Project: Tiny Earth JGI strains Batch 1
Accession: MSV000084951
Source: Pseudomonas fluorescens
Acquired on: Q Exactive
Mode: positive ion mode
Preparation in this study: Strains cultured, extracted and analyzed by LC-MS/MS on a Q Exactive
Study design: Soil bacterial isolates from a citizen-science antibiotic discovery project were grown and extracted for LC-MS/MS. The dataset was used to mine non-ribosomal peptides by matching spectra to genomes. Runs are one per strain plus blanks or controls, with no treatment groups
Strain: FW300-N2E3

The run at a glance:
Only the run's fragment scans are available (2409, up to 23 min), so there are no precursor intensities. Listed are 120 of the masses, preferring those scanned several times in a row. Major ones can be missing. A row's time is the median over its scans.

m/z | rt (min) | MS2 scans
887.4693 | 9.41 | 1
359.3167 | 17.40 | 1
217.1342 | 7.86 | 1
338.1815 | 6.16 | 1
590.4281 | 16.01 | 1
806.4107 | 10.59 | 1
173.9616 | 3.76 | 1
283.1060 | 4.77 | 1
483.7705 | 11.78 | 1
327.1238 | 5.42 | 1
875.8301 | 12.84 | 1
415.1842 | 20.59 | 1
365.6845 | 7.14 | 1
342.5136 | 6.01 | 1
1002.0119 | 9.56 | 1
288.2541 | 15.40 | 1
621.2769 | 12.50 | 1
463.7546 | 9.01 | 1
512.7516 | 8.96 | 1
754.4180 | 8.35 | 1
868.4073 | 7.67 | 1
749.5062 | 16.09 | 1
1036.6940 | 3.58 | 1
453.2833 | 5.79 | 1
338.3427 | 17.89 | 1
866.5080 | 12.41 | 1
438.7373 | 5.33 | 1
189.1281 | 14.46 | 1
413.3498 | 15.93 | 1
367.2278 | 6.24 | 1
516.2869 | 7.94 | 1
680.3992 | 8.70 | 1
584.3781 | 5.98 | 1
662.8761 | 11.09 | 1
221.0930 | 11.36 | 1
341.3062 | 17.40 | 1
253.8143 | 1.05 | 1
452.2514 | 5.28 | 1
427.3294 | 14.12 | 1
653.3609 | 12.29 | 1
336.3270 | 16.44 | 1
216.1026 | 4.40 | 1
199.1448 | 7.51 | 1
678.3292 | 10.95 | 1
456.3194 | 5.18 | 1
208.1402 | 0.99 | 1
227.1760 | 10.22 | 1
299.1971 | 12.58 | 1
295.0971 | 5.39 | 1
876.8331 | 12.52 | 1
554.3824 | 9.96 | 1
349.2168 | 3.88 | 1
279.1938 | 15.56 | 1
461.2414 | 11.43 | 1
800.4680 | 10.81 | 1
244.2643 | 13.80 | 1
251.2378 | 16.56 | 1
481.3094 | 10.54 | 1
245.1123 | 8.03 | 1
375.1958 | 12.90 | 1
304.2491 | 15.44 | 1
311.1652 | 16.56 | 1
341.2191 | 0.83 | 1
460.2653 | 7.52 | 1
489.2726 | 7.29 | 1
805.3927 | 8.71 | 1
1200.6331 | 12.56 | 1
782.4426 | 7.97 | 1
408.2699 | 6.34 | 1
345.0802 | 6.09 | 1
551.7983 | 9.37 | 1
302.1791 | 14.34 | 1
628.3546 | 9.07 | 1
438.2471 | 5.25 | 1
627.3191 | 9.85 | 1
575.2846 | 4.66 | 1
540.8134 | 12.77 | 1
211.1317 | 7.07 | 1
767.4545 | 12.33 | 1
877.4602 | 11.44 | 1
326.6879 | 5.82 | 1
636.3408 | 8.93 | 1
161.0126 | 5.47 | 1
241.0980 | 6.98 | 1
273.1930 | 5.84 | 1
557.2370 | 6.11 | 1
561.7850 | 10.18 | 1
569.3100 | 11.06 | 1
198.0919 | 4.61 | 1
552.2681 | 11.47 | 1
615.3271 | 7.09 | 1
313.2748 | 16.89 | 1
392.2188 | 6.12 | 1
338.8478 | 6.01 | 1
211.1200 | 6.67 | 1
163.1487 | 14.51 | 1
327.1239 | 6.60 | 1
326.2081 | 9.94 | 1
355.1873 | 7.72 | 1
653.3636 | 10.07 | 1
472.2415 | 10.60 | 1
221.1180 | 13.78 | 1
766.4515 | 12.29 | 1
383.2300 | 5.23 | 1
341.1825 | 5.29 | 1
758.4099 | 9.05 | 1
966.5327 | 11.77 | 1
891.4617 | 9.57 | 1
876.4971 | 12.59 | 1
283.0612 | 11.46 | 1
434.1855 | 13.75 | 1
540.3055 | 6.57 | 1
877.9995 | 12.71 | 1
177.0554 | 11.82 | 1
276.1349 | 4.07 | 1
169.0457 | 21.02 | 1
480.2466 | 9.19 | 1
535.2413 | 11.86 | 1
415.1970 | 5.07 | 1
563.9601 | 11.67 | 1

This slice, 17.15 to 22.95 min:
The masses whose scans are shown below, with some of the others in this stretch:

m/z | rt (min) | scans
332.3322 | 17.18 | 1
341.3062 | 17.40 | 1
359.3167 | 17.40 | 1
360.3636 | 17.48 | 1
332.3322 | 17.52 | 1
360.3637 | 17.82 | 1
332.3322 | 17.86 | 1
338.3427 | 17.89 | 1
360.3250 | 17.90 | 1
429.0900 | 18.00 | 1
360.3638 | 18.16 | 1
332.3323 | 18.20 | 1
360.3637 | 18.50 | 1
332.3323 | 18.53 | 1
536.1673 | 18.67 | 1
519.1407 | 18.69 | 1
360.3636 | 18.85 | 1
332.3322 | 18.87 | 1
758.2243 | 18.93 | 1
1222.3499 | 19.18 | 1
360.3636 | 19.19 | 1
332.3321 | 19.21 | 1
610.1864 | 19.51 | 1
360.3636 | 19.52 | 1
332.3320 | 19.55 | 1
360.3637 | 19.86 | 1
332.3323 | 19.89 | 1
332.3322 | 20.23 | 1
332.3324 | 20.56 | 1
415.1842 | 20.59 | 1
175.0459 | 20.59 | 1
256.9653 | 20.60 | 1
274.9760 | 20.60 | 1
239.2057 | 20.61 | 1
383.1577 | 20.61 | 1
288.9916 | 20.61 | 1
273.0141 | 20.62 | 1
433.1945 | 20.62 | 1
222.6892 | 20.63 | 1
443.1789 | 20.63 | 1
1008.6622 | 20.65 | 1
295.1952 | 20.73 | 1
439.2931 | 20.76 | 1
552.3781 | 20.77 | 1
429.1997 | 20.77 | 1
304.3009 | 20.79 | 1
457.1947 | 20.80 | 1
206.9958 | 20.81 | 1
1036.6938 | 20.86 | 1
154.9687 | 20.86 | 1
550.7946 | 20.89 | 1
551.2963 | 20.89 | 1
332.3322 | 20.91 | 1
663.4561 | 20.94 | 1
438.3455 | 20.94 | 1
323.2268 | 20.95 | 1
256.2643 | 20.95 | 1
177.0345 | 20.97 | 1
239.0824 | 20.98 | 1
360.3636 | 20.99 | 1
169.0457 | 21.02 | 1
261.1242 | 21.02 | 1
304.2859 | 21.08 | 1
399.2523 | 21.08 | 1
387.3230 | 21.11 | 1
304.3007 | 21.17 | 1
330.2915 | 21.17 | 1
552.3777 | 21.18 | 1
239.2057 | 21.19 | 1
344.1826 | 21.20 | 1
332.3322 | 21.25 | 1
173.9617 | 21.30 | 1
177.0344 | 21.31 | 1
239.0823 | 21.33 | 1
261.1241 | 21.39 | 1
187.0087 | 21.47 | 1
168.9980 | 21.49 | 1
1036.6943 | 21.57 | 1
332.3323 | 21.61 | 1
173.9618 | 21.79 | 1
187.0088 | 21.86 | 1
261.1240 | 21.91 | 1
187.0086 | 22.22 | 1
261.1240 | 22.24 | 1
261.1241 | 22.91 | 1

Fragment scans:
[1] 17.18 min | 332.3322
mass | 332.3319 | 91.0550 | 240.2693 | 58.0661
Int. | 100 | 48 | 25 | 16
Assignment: [M]+ of C23H42N: Benzyl-dimethyl-tetradecylammonium, CCCCCCCCCCCCCC[N+](C)(C)Cc1ccccc1, or an isomer much like it. Confidence 0.97.
Assigned peaks: 58.0661: C3H8N+ | 91.0550: C7H7+ | 240.2693: C16H34N+ (C7H8 lost) | 332.3319: precursor

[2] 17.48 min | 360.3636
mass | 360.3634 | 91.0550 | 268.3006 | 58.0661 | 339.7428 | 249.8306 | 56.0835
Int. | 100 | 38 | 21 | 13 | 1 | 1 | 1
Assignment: [M]+ of C25H46N: Cetalkonium, CCCCCCCCCCCCCCCC[N+](C)(C)Cc1ccccc1, or an isomer much like it. Confidence 0.97.
Assigned peaks: 58.0661: C3H8N+ | 91.0550: C7H7+ | 268.3006: C18H38N+ (C7H8 lost) | 360.3634: precursor

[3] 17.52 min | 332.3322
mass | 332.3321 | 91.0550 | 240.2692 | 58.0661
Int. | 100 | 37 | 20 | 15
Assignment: [M]+ of C23H42N: Benzyl-dimethyl-tetradecylammonium, CCCCCCCCCCCCCC[N+](C)(C)Cc1ccccc1, or an isomer much like it. Confidence 0.97. Likely class: Benzene and substituted derivatives.
Assigned peaks: 58.0661: C3H8N+ | 91.0550: C7H7+ | 240.2692: C16H34N+ (C7H8 lost) | 332.3321: precursor

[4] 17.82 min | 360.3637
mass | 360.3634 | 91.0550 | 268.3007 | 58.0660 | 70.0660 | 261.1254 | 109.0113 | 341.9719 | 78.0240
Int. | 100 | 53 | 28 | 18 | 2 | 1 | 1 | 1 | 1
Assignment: [M]+ of C25H46N: Cetalkonium, CCCCCCCCCCCCCCCC[N+](C)(C)Cc1ccccc1, or an isomer much like it. Confidence 0.97.
Assigned peaks: 58.0660: C3H8N+ | 91.0550: C7H7+ | 268.3007: C18H38N+ (C7H8 lost) | 360.3634: precursor

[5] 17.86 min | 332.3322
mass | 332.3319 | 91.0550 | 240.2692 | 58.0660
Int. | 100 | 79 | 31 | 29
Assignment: [M]+ of C23H42N: Benzyl-dimethyl-tetradecylammonium, CCCCCCCCCCCCCC[N+](C)(C)Cc1ccccc1, or an isomer much like it. Confidence 0.96. Likely class: Benzene and substituted derivatives.
Assigned peaks: 58.0660: C3H8N+ | 91.0550: C7H7+ | 240.2692: C16H34N+ (C7H8 lost) | 332.3319: precursor

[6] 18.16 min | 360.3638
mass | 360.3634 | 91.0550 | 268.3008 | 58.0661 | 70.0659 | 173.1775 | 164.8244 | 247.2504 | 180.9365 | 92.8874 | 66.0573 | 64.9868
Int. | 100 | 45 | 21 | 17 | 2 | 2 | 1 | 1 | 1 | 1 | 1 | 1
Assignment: [M]+ of C25H46N: Cetalkonium, CCCCCCCCCCCCCCCC[N+](C)(C)Cc1ccccc1, or an isomer much like it. Confidence 0.96.
Assigned peaks: 58.0661: C3H8N+ | 70.0659: C4H8N+ | 91.0550: C7H7+ | 268.3008: C18H38N+ (C7H8 lost) | 360.3634: precursor

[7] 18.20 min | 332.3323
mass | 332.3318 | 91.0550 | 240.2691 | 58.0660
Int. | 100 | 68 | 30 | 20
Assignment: [M]+ of C23H42N: Benzyl-dimethyl-tetradecylammonium, CCCCCCCCCCCCCC[N+](C)(C)Cc1ccccc1, or an isomer much like it. Confidence 0.96.
Assigned peaks: 58.0660: C3H8N+ | 91.0550: C7H7+ | 240.2691: C16H34N+ (C7H8 lost) | 332.3318: precursor

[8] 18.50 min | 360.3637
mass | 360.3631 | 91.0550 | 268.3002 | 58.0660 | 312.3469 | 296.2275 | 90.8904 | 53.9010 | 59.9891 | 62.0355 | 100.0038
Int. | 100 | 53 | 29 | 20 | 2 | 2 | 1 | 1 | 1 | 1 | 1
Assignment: [M]+ of C25H46N: Cetalkonium, CCCCCCCCCCCCCCCC[N+](C)(C)Cc1ccccc1, or an isomer much like it. Confidence 0.97. Likely class: Benzene and substituted derivatives.
Assigned peaks: 58.0660: C3H8N+ | 91.0550: C7H7+ | 268.3002: C18H38N+ (C7H8 lost) | 360.3631: precursor

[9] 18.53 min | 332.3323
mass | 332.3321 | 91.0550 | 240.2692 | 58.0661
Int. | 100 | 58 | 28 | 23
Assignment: [M]+ of C23H42N: Benzyl-dimethyl-tetradecylammonium, CCCCCCCCCCCCCC[N+](C)(C)Cc1ccccc1, or an isomer much like it. Confidence 0.96. Likely class: Benzene and substituted derivatives.
Assigned peaks: 58.0661: C3H8N+ | 91.0550: C7H7+ | 240.2692: C16H34N+ (C7H8 lost) | 332.3321: precursor

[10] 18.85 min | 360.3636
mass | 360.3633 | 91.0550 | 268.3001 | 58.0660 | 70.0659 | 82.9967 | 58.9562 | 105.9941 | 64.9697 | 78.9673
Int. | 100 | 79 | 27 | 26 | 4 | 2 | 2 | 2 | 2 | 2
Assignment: [M]+ of C25H46N: Cetalkonium, CCCCCCCCCCCCCCCC[N+](C)(C)Cc1ccccc1, or an isomer much like it. Confidence 0.97.
Assigned peaks: 58.0660: C3H8N+ | 70.0659: C4H8N+ | 91.0550: C7H7+ | 268.3001: C18H38N+ (C7H8 lost) | 360.3633: precursor

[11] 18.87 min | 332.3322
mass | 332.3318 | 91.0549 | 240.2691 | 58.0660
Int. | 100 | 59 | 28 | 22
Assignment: [M]+ of C23H42N: Benzyl-dimethyl-tetradecylammonium, CCCCCCCCCCCCCC[N+](C)(C)Cc1ccccc1, or an isomer much like it. Confidence 0.97. Likely class: Benzene and substituted derivatives.
Assigned peaks: 58.0660: C3H8N+ | 91.0549: C7H7+ | 240.2691: C16H34N+ (C7H8 lost) | 332.3318: precursor

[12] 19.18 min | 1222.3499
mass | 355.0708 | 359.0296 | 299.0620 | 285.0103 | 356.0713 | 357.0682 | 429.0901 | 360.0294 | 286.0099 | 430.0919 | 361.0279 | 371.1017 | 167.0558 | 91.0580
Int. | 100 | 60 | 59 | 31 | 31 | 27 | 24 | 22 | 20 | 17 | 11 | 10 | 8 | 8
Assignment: Likely siloxane background ion. Confidence 0.95.

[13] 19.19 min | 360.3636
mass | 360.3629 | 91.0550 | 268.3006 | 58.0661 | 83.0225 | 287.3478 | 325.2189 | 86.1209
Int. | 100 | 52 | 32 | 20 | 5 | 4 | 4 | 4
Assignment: [M]+ of C25H46N: Cetalkonium, CCCCCCCCCCCCCCCC[N+](C)(C)Cc1ccccc1, or an isomer much like it. Confidence 0.96. Likely class: Benzene and substituted derivatives.
Assigned peaks: 58.0661: C3H8N+ | 91.0550: C7H7+ | 268.3006: C18H38N+ (C7H8 lost) | 360.3629: precursor

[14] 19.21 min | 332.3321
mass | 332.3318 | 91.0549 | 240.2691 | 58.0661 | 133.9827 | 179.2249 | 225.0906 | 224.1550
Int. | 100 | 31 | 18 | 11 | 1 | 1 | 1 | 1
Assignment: [M]+ of C23H42N: Benzyl-dimethyl-tetradecylammonium, CCCCCCCCCCCCCC[N+](C)(C)Cc1ccccc1, or an isomer much like it. Confidence 0.96. Likely class: Benzene and substituted derivatives.
Assigned peaks: 58.0661: C3H8N+ | 91.0549: C7H7+ | 240.2691: C16H34N+ (C7H8 lost) | 332.3318: precursor

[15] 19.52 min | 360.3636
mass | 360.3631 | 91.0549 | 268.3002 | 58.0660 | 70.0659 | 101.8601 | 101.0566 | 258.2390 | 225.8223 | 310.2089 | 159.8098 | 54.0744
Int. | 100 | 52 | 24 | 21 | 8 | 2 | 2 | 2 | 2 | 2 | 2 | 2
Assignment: [M]+ of C25H46N: Cetalkonium, CCCCCCCCCCCCCCCC[N+](C)(C)Cc1ccccc1, or an isomer much like it. Confidence 0.96.
Assigned peaks: 58.0660: C3H8N+ | 70.0659: C4H8N+ | 91.0549: C7H7+ | 268.3002: C18H38N+ (C7H8 lost) | 360.3631: precursor

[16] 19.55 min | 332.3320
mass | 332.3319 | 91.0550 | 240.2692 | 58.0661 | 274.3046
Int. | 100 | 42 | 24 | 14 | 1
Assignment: [M]+ of C23H42N: Benzyl-dimethyl-tetradecylammonium, CCCCCCCCCCCCCC[N+](C)(C)Cc1ccccc1, or an isomer much like it. Confidence 0.97.
Assigned peaks: 58.0661: C3H8N+ | 91.0550: C7H7+ | 240.2692: C16H34N+ (C7H8 lost) | 332.3319: precursor

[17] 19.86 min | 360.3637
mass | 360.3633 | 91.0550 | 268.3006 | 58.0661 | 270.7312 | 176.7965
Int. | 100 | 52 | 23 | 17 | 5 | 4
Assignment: [M]+ of C25H46N: Cetalkonium, CCCCCCCCCCCCCCCC[N+](C)(C)Cc1ccccc1, or an isomer much like it. Confidence 0.97.
Assigned peaks: 58.0661: C3H8N+ | 91.0550: C7H7+ | 268.3006: C18H38N+ (C7H8 lost) | 360.3633: precursor

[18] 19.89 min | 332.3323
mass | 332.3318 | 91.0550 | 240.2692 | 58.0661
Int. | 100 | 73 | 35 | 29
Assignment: [M]+ of C23H42N: Benzyl-dimethyl-tetradecylammonium, CCCCCCCCCCCCCC[N+](C)(C)Cc1ccccc1, or an isomer much like it. Confidence 0.97. Likely class: Benzene and substituted derivatives.
Assigned peaks: 58.0661: C3H8N+ | 91.0550: C7H7+ | 240.2692: C16H34N+ (C7H8 lost) | 332.3318: precursor

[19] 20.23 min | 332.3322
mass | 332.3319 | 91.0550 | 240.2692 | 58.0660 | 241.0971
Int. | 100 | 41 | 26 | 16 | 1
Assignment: [M]+ of C23H42N: Benzyl-dimethyl-tetradecylammonium, CCCCCCCCCCCCCC[N+](C)(C)Cc1ccccc1, or an isomer much like it. Confidence 0.96. Likely class: Benzene and substituted derivatives.
Assigned peaks: 58.0660: C3H8N+ | 91.0550: C7H7+ | 240.2692: C16H34N+ (C7H8 lost) | 332.3319: precursor

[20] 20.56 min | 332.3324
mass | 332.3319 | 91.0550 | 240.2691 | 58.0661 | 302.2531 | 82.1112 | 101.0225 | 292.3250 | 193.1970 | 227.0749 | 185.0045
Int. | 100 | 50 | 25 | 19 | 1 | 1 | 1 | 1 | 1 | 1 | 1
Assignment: [M]+ of C23H42N: Benzyl-dimethyl-tetradecylammonium, CCCCCCCCCCCCCC[N+](C)(C)Cc1ccccc1, or an isomer much like it. Confidence 0.96.
Assigned peaks: 58.0661: C3H8N+ | 91.0550: C7H7+ | 240.2691: C16H34N+ (C7H8 lost) | 332.3319: precursor

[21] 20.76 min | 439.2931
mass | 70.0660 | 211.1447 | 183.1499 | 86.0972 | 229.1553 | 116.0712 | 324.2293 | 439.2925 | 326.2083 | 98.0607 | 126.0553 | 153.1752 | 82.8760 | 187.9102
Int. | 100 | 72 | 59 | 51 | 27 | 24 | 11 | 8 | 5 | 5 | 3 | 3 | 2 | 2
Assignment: C22H39N4O5+; most likely C22H38N4O5 as [M+H]+. No structure assigned. Confidence 0.97. Likely class: Polypeptides.
Assigned peaks: 70.0660: C4H8N+ | 86.0972: C5H12N+ | 98.0607: C5H8NO+ | 116.0712: C5H10NO2+ | 183.1499: C10H19N2O+ | 211.1447: C11H19N2O2+ | 229.1553: C11H21N2O3+ | 324.2293: C17H30N3O3+ | 326.2083: C16H28N3O4+ | 439.2925: precursor
Structure candidates for C22H38N4O5 [M+H]+, most likely first: CC(C)CC(N)C(=O)N1CCCC1C(=O)N1CCCC1C(=O)NC(CC(C)C)C(=O)O, p=0.04 | CCC(C)C(NC(=O)C1CCCN1C(=O)C1CCCN1C(=O)C(N)CC(C)C)C(=O)O (in silico), p=0.04 | CCC(C)C(N)C(=O)N1CCCC1C(=O)N1CCCC1C(=O)NC(C(=O)O)C(C)CC (in silico), p=0.03 | CCC(C)C(N)C(=O)N1CCCC1C(=O)N1CCCC1C(=O)NC(CC(C)C)C(=O)O (in silico), p=0.03 | not listed, p=0.86

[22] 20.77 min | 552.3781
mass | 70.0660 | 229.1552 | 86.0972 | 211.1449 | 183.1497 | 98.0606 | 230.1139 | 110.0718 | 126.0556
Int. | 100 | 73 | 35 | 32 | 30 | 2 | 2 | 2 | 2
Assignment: The ion is C28H50N5O6+. Confidence 1.00.
Assigned peaks: 70.0660: C4H8N+ | 86.0972: C5H12N+ | 183.1497: C10H19N2O+ | 211.1449: C11H19N2O2+ | 229.1552: C11H21N2O3+

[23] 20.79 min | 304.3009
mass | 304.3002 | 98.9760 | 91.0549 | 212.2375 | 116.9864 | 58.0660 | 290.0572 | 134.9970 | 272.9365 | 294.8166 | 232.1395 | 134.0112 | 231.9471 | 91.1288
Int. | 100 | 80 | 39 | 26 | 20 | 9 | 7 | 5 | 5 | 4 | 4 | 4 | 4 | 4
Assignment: The ion is C21H38N+.

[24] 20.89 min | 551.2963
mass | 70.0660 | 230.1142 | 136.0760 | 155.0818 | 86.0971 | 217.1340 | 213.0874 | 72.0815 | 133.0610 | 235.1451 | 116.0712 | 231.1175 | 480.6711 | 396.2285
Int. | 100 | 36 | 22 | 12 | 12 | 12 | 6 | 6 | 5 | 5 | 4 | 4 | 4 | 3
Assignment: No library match. No formula scored well. Fragments with one fitting formula: 155.0818 C7H11N2O2+, 136.0760 C8H10NO+, 86.0971 C5H12N+, 72.0815 C4H10N+. Often a marker: 136.0760 (tyrosine immonium); isomers are possible.

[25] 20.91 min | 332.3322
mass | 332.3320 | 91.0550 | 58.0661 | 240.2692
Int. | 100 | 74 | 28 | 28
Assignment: [M]+ of C23H42N: Benzyl-dimethyl-tetradecylammonium, CCCCCCCCCCCCCC[N+](C)(C)Cc1ccccc1, or an isomer much like it. Confidence 0.97.
Assigned peaks: 58.0661: C3H8N+ | 91.0550: C7H7+ | 240.2692: C16H34N+ (C7H8 lost) | 332.3320: precursor

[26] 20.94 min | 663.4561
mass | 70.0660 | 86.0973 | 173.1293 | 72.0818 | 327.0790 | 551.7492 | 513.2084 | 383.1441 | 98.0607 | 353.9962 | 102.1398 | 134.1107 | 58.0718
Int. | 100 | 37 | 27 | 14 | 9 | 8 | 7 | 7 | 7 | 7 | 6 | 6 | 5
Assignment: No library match. No formula scored well. Fragments with one fitting formula: 173.1293 C8H17N2O2+, 98.0607 C5H8NO+.

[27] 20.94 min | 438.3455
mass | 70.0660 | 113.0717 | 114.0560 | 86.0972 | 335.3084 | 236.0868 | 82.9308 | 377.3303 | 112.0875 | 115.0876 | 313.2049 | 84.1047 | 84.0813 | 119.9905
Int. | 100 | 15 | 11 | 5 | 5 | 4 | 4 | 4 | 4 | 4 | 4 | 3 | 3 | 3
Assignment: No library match. No formula scored well. Fragments with one fitting formula: 113.0717 C5H9N2O+, 86.0972 C5H12N+.

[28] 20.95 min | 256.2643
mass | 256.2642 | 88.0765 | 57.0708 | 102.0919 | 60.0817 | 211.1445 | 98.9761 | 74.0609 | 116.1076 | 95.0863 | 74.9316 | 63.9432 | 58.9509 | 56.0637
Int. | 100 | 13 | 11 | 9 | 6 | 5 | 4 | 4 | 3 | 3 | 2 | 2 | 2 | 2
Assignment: C16H34NO+; most likely C16H33NO as [M+H]+. No structure assigned. Confidence 0.91.
Assigned peaks: 57.0708: C4H9+ | 60.0817: C3H10N+ | 74.0609: C3H8NO+ | 88.0765: C4H10NO+ | 95.0863: C7H11+ | 102.0919: C5H12NO+ | 116.1076: C6H14NO+ | 256.2642: precursor
Structure candidates for C16H33NO [M+H]+, most likely first: Palmitamide, CCCCCCCCCCCCCCCC(N)=O, p=0.16 | N-ethyltetradecanamide, CCCCCCCCCCCCCC(=O)NCC, p=0.04 | N-propyltridecanamide, CCCCCCCCCCCCC(=O)NCCC, p=0.03 | N-propan-2-yltridecanamide, CCCCCCCCCCCCC(=O)NC(C)C, p=0.03 | not listed, p=0.74

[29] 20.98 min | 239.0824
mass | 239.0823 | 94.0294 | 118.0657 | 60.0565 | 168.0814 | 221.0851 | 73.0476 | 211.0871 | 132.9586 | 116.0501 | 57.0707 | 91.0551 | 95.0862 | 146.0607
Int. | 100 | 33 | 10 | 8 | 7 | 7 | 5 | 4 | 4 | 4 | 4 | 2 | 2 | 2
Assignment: C14H11N2O2+; most likely C14H10N2O2 as [M+H]+. No structure assigned. Confidence 0.97.
Assigned peaks: 91.0551: C7H7+ | 94.0294: C5H4NO+ | 116.0501: C8H6N+ | 118.0657: C8H8N+ | 146.0607: C9H8NO+ (C5H3NO lost) | 168.0814: C12H10N+ (C2HNO2 lost) | 211.0871: C13H11N2O+ (CO lost) | 239.0823: precursor
Structure candidates for C14H10N2O2 [M+H]+, most likely first: 3-benzylpyrrolo[1,2-a]pyrazine-1,4-dione, O=C1N=C(Cc2ccccc2)C(=O)n2cccc21, p=0.13 | 2-benzylidene-8-hydroxyimidazo[1,2-a]pyridin-3-one, O=C1C(=Cc2ccccc2)N=C2C(O)=CC=CN12, p=0.03 | not listed, p=0.84

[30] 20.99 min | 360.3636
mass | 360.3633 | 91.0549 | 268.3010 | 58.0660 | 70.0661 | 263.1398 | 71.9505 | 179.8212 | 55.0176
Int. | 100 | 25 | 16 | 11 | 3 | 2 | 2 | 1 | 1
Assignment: [M]+ of C25H46N: Cetalkonium, CCCCCCCCCCCCCCCC[N+](C)(C)Cc1ccccc1, or an isomer much like it. Confidence 0.96. Likely class: Benzene and substituted derivatives.
Assigned peaks: 58.0660: C3H8N+ | 70.0661: C4H8N+ | 91.0549: C7H7+ | 268.3010: C18H38N+ (C7H8 lost) | 360.3633: precursor

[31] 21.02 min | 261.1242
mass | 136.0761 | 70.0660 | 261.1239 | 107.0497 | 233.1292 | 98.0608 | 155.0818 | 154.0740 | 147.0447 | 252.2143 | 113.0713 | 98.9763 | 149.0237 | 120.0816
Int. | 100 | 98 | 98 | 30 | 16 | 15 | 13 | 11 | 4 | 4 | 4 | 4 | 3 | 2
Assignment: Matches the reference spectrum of cyclo(tyrosyl-prolyl). Formula C14H16N2O3, ion [M+H]+, structure O=C1C(Cc2ccc(O)cc2)N=C(O)C2CCCN12.
Assigned peaks: 70.0660: C4H8N+ pyrrolinium (proline/pyrrolidine immonium) | 98.0608: C5H8NO+ | 107.0497: C7H7O+ hydroxybenzyl | 113.0713: C5H9N2O+ | 136.0761: C8H10NO+ tyrosine immonium | 147.0447: C9H7O2+ | 154.0740: C7H10N2O2+• | 155.0818: C7H11N2O2+ | 233.1292: C13H17N2O2+ (CO lost) | 261.1239: precursor

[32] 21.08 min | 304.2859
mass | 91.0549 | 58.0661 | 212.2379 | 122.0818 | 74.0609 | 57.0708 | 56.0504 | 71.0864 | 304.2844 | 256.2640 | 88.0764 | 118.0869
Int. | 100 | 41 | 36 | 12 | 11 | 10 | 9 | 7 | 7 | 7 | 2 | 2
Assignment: Tentatively N,N-bis(2-hydroxyethyl)tridecan-1-amine oxide, CCCCCCCCCCCCC[N+]([O-])(CCO)CCO or a related isomer (C17H37NO3, [M+H]+). Confidence 0.65.
Assigned peaks: 56.0504: C3H6N+ | 57.0708: C4H9+ | 58.0661: C3H8N+ | 71.0864: C5H11+ | 74.0609: C3H8NO+ | 91.0549: C7H7+ | 122.0818: C4H12NO3+ | 212.2379: C14H30N+ (C3H8O3 lost) | 256.2640: C16H34NO+ (CH4O2 lost) | 304.2844: precursor

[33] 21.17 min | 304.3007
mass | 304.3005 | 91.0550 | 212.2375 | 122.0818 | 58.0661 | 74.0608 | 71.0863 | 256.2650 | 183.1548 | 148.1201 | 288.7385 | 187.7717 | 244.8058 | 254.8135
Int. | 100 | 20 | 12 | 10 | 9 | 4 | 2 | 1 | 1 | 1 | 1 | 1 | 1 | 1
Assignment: Tentatively Benzododecinium, CCCCCCCCCCCC[N+](C)(C)Cc1ccccc1 or a related isomer (C21H38N, [M]+). The call may need more than this one scan. Confidence 0.60.
Assigned peaks: 58.0661: C3H8N+ | 71.0863: C5H11+ | 91.0550: C7H7+ | 212.2375: C14H30N+ (C7H8 lost) | 304.3005: precursor

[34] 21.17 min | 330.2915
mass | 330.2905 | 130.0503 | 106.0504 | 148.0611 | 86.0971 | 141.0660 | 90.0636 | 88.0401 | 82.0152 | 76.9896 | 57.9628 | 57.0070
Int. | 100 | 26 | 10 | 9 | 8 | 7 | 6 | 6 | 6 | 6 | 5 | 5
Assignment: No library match. No formula scored well. Fragments with one fitting formula: 130.0503 C5H8NO3+, 106.0504 C3H8NO3+, 86.0971 C5H12N+. Often a marker: 86.0971 (leucine or isoleucine immonium); isomers are possible.

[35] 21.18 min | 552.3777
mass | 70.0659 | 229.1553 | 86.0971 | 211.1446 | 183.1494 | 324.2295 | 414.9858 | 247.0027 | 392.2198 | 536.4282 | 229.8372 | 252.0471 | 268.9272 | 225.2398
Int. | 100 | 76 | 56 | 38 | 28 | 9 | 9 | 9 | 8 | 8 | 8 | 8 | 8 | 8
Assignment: C28H50N5O6+; most likely C28H49N5O6 as [M+H]+. No structure assigned. Confidence 0.97.
Assigned peaks: 70.0659: C4H8N+ | 86.0971: C5H12N+ | 183.1494: C10H19N2O+ | 211.1446: C11H19N2O2+ | 229.1553: C11H21N2O3+ | 324.2295: C17H30N3O3+ | 392.2198: C20H30N3O5+
Structure candidates for C28H49N5O6 [M+H]+, most likely first: CC(C)CC(N)C(=O)N1CCCC1C(=O)NC(CC(C)C)C(=O)N1CCCC1C(=O)NC(CC(C)C)C(=O)O, p=0.22 | CCC(C)C(N)C(=O)N1CCCC1C(=O)NC(C(=O)N1CCCC1C(=O)NC(C(=O)O)C(C)CC)C(C)CC (in silico), p=0.14 | not listed, p=0.64

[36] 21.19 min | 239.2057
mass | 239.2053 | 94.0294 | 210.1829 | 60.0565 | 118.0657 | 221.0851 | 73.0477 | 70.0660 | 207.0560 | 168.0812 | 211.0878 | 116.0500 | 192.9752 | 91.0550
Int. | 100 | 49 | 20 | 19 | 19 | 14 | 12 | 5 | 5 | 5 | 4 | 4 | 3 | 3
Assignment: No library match. No formula scored well.

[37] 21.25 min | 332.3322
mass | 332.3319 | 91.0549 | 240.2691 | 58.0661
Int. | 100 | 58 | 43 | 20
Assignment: [M]+ of C23H42N: Benzyl-dimethyl-tetradecylammonium, CCCCCCCCCCCCCC[N+](C)(C)Cc1ccccc1, or an isomer much like it. Confidence 0.97. Likely class: Benzene and substituted derivatives.
Assigned peaks: 58.0661: C3H8N+ | 91.0549: C7H7+ | 240.2691: C16H34N+ (C7H8 lost) | 332.3319: precursor

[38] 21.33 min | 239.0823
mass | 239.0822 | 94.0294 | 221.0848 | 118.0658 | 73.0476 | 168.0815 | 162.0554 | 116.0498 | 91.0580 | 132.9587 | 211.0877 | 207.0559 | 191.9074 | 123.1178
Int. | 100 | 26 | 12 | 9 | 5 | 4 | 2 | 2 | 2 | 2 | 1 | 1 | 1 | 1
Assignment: C14H11N2O2+; most likely C14H10N2O2 as [M+H]+. No structure assigned. Confidence 0.90.
Assigned peaks: 94.0294: C5H4NO+ | 116.0498: C8H6N+ | 118.0658: C8H8N+ | 162.0554: C9H8NO2+ (C5H3N lost) | 168.0815: C12H10N+ (C2HNO2 lost) | 207.0559: C13H7N2O+ (CH4O lost) | 211.0877: C13H11N2O+ (CO lost) | 239.0822: precursor
Structure candidates for C14H10N2O2 [M+H]+, most likely first: 3-benzylpyrrolo[1,2-a]pyrazine-1,4-dione, O=C1N=C(Cc2ccccc2)C(=O)n2cccc21, p=0.16 | not listed, p=0.84

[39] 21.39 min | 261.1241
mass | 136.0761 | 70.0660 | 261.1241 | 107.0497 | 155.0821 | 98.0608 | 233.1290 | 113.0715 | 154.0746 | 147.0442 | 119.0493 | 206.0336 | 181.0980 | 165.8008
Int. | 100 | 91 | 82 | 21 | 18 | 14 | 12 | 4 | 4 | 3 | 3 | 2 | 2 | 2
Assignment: [M+H]+, C14H16N2O3, N1=C(O)C2CCCN2C(=O)C1Cc1ccc(O)cc1, cyclo(tyrosyl-prolyl) [level 2].
Assigned peaks: 70.0660: C4H8N+ pyrrolinium (proline/pyrrolidine immonium) | 98.0608: C5H8NO+ | 107.0497: C7H7O+ hydroxybenzyl | 113.0715: C5H9N2O+ | 119.0493: C8H7O+ | 136.0761: C8H10NO+ tyrosine immonium | 147.0442: C9H7O2+ | 155.0821: C7H11N2O2+ | 233.1290: C13H17N2O2+ (CO lost) | 261.1241: precursor

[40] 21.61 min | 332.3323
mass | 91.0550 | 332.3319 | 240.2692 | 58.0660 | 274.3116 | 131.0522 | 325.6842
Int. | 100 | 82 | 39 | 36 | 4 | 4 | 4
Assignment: [M]+ of C23H42N: Benzyl-dimethyl-tetradecylammonium, CCCCCCCCCCCCCC[N+](C)(C)Cc1ccccc1, or an isomer much like it. Confidence 0.96. Likely class: Benzene and substituted derivatives.
Assigned peaks: 58.0660: C3H8N+ | 91.0550: C7H7+ | 240.2692: C16H34N+ (C7H8 lost) | 332.3319: precursor

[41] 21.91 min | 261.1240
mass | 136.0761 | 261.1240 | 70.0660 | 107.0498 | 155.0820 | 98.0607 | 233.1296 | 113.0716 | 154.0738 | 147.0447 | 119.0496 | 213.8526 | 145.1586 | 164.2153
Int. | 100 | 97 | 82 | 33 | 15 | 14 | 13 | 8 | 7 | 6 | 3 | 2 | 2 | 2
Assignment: Neutral formula C14H16N2O3 ([M+H]+); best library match cyclo(tyrosyl-prolyl), SMILES O=C1C(Cc2ccc(O)cc2)N=C(O)C2CCCN12.
Assigned peaks: 70.0660: C4H8N+ pyrrolinium (proline/pyrrolidine immonium) | 98.0607: C5H8NO+ | 107.0498: C7H7O+ hydroxybenzyl | 113.0716: C5H9N2O+ | 119.0496: C8H7O+ | 136.0761: C8H10NO+ tyrosine immonium | 147.0447: C9H7O2+ | 155.0820: C7H11N2O2+ | 233.1296: C13H17N2O2+ (CO lost) | 261.1240: precursor

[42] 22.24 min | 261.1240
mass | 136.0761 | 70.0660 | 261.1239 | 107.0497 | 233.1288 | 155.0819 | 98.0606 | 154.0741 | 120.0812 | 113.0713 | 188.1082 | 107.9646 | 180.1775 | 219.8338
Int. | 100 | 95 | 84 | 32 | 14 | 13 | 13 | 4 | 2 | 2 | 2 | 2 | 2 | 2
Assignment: cyclo(tyrosyl-prolyl), C14H16N2O3, [M+H]+, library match (level 2). SMILES N1=C(O)C2CCCN2C(=O)C1Cc1ccc(O)cc1.
Assigned peaks: 70.0660: C4H8N+ pyrrolinium (proline/pyrrolidine immonium) | 98.0606: C5H8NO+ | 107.0497: C7H7O+ hydroxybenzyl | 113.0713: C5H9N2O+ | 136.0761: C8H10NO+ tyrosine immonium | 155.0819: C7H11N2O2+ | 188.1082: C12H14NO+ (C2H3NO2 lost) | 233.1288: C13H17N2O2+ (CO lost) | 261.1239: precursor

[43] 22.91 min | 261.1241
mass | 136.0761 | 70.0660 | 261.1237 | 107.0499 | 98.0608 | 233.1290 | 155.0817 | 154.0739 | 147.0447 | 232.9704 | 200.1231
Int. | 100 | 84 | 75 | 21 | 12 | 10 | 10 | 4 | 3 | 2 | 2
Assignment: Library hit: cyclo(tyrosyl-prolyl); C14H16N2O3; [M+H]+; O=C1C(Cc2ccc(O)cc2)N=C(O)C2CCCN12.
Assigned peaks: 70.0660: C4H8N+ pyrrolinium (proline/pyrrolidine immonium) | 98.0608: C5H8NO+ | 107.0499: C7H7O+ hydroxybenzyl | 136.0761: C8H10NO+ tyrosine immonium | 147.0447: C9H7O2+ | 155.0817: C7H11N2O2+ | 233.1290: C13H17N2O2+ (CO lost) | 261.1237: precursor

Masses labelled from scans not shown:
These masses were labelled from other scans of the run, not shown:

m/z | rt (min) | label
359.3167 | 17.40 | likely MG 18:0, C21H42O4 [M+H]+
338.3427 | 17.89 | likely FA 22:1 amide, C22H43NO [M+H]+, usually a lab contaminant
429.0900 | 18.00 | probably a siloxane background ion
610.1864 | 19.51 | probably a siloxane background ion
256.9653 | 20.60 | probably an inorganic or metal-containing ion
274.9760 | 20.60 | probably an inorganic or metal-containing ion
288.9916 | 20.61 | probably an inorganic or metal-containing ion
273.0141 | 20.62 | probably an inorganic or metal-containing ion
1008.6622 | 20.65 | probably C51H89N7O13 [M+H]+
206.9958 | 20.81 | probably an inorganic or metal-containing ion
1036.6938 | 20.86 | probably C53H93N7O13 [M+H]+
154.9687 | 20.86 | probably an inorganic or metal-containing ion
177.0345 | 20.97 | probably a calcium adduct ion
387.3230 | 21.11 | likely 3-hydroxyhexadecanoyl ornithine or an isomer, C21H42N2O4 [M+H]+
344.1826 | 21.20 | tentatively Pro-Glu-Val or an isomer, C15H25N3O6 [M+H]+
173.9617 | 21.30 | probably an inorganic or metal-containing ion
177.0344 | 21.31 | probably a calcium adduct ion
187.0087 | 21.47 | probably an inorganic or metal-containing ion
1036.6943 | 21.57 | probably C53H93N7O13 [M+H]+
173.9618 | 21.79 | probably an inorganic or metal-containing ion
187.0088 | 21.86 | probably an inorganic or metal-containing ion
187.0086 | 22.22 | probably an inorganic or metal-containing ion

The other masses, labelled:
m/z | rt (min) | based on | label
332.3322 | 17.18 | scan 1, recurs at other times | Benzyl-dimethyl-tetradecylammonium or an isomer, C23H42N [M]+, usually a lab contaminant (perhaps background, or a peak's tail)
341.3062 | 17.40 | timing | probably [M+H-H2O]+ of the molecule that gives 359.3167 (likely MG 18:0)
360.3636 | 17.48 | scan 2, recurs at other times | Cetalkonium or an isomer, C25H46N [M]+, usually a lab contaminant (perhaps background, or a peak's tail)
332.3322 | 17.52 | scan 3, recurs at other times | Benzyl-dimethyl-tetradecylammonium or an isomer, C23H42N [M]+, usually a lab contaminant (perhaps background, or a peak's tail)
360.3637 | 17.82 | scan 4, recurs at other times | Cetalkonium or an isomer, C25H46N [M]+, usually a lab contaminant (perhaps background, or a peak's tail)
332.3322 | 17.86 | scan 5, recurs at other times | Benzyl-dimethyl-tetradecylammonium or an isomer, C23H42N [M]+, usually a lab contaminant (perhaps background, or a peak's tail)
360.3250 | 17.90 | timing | probably [M+Na]+ of the molecule that gives 338.3427 (likely FA 22:1 amide), usually a lab contaminant
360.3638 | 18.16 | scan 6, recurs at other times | Cetalkonium or an isomer, C25H46N [M]+, usually a lab contaminant (perhaps background, or a peak's tail)
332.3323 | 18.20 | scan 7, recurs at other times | Benzyl-dimethyl-tetradecylammonium or an isomer, C23H42N [M]+, usually a lab contaminant (perhaps background, or a peak's tail)
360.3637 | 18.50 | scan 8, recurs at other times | Cetalkonium or an isomer, C25H46N [M]+, usually a lab contaminant (perhaps background, or a peak's tail)
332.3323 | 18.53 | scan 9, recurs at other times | Benzyl-dimethyl-tetradecylammonium or an isomer, C23H42N [M]+, usually a lab contaminant (perhaps background, or a peak's tail)
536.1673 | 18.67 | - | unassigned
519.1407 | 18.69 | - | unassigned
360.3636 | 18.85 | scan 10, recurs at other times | Cetalkonium or an isomer, C25H46N [M]+, usually a lab contaminant (perhaps background, or a peak's tail)
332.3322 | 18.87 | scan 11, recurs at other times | Benzyl-dimethyl-tetradecylammonium or an isomer, C23H42N [M]+, usually a lab contaminant (perhaps background, or a peak's tail)
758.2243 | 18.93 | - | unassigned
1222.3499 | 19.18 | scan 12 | probably a siloxane background ion
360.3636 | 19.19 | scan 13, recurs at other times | Cetalkonium or an isomer, C25H46N [M]+, usually a lab contaminant (perhaps background, or a peak's tail)
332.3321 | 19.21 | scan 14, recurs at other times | Benzyl-dimethyl-tetradecylammonium or an isomer, C23H42N [M]+, usually a lab contaminant (perhaps background, or a peak's tail)
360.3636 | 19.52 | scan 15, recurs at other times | Cetalkonium or an isomer, C25H46N [M]+, usually a lab contaminant (perhaps background, or a peak's tail)
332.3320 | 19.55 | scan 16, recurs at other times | Benzyl-dimethyl-tetradecylammonium or an isomer, C23H42N [M]+, usually a lab contaminant (perhaps background, or a peak's tail)
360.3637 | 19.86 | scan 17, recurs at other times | Cetalkonium or an isomer, C25H46N [M]+, usually a lab contaminant (perhaps background, or a peak's tail)
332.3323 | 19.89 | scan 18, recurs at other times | Benzyl-dimethyl-tetradecylammonium or an isomer, C23H42N [M]+, usually a lab contaminant (perhaps background, or a peak's tail)
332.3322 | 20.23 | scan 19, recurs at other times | Benzyl-dimethyl-tetradecylammonium or an isomer, C23H42N [M]+, usually a lab contaminant (perhaps background, or a peak's tail)
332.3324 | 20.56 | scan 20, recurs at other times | Benzyl-dimethyl-tetradecylammonium or an isomer, C23H42N [M]+, usually a lab contaminant (perhaps background, or a peak's tail)
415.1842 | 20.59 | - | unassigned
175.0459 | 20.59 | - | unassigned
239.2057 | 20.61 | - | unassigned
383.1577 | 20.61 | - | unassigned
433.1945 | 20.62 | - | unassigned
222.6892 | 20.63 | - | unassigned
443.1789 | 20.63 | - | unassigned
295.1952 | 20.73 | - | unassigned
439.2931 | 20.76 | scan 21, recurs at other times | probably C22H38N4O5 [M+H]+ (perhaps background, or a peak's tail)
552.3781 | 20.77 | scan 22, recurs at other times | C28H50N5O6+ (perhaps background, or a peak's tail)
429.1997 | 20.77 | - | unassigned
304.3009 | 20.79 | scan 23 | probably C21H38N+
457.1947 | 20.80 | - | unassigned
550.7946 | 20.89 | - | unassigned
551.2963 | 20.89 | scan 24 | unassigned
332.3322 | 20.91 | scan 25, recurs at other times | Benzyl-dimethyl-tetradecylammonium or an isomer, C23H42N [M]+, usually a lab contaminant (perhaps background, or a peak's tail)
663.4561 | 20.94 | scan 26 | unassigned
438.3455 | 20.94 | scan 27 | unassigned
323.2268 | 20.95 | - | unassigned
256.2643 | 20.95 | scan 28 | probably C16H33NO [M+H]+
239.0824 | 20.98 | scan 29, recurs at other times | probably C14H10N2O2 [M+H]+ (perhaps background, or a peak's tail)
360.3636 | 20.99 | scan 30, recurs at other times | Cetalkonium or an isomer, C25H46N [M]+, usually a lab contaminant (perhaps background, or a peak's tail)
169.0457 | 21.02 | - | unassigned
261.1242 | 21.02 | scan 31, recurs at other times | putatively cyclo(tyrosyl-prolyl), C14H16N2O3 [M+H]+ (perhaps background, or a peak's tail)
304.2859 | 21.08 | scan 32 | tentatively N,N-bis(2-hydroxyethyl)tridecan-1-amine oxide or an isomer, C17H37NO3 [M+H]+, usually a lab contaminant
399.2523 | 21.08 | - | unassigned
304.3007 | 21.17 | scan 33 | tentatively Benzododecinium or an isomer, C21H38N [M]+, usually a lab contaminant
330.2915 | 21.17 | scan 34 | unassigned
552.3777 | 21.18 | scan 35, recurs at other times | probably C28H49N5O6 [M+H]+ (perhaps background, or a peak's tail)
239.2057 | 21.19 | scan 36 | unassigned
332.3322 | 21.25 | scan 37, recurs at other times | Benzyl-dimethyl-tetradecylammonium or an isomer, C23H42N [M]+, usually a lab contaminant (perhaps background, or a peak's tail)
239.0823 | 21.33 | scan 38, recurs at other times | probably C14H10N2O2 [M+H]+ (perhaps background, or a peak's tail)
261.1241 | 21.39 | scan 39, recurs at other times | putatively cyclo(tyrosyl-prolyl), C14H16N2O3 [M+H]+ (perhaps background, or a peak's tail)
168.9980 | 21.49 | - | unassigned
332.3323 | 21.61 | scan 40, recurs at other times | Benzyl-dimethyl-tetradecylammonium or an isomer, C23H42N [M]+, usually a lab contaminant (perhaps background, or a peak's tail)
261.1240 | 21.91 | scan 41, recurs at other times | putatively cyclo(tyrosyl-prolyl), C14H16N2O3 [M+H]+ (perhaps background, or a peak's tail)
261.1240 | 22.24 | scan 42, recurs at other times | putatively cyclo(tyrosyl-prolyl), C14H16N2O3 [M+H]+ (perhaps background, or a peak's tail)
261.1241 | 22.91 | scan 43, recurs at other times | putatively cyclo(tyrosyl-prolyl), C14H16N2O3 [M+H]+ (perhaps background, or a peak's tail)

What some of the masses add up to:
- At 17.40 min, 2 masses probably come from one molecule, likely MG 18:0 (C21H42O4): 359.3167 [M+H]+ and 341.3062 [M+H-H2O]+.
- At 17.89 min, 2 masses probably come from one molecule, likely FA 22:1 amide (C22H43NO), usually a lab contaminant: 338.3427 [M+H]+ and 360.3250 [M+Na]+.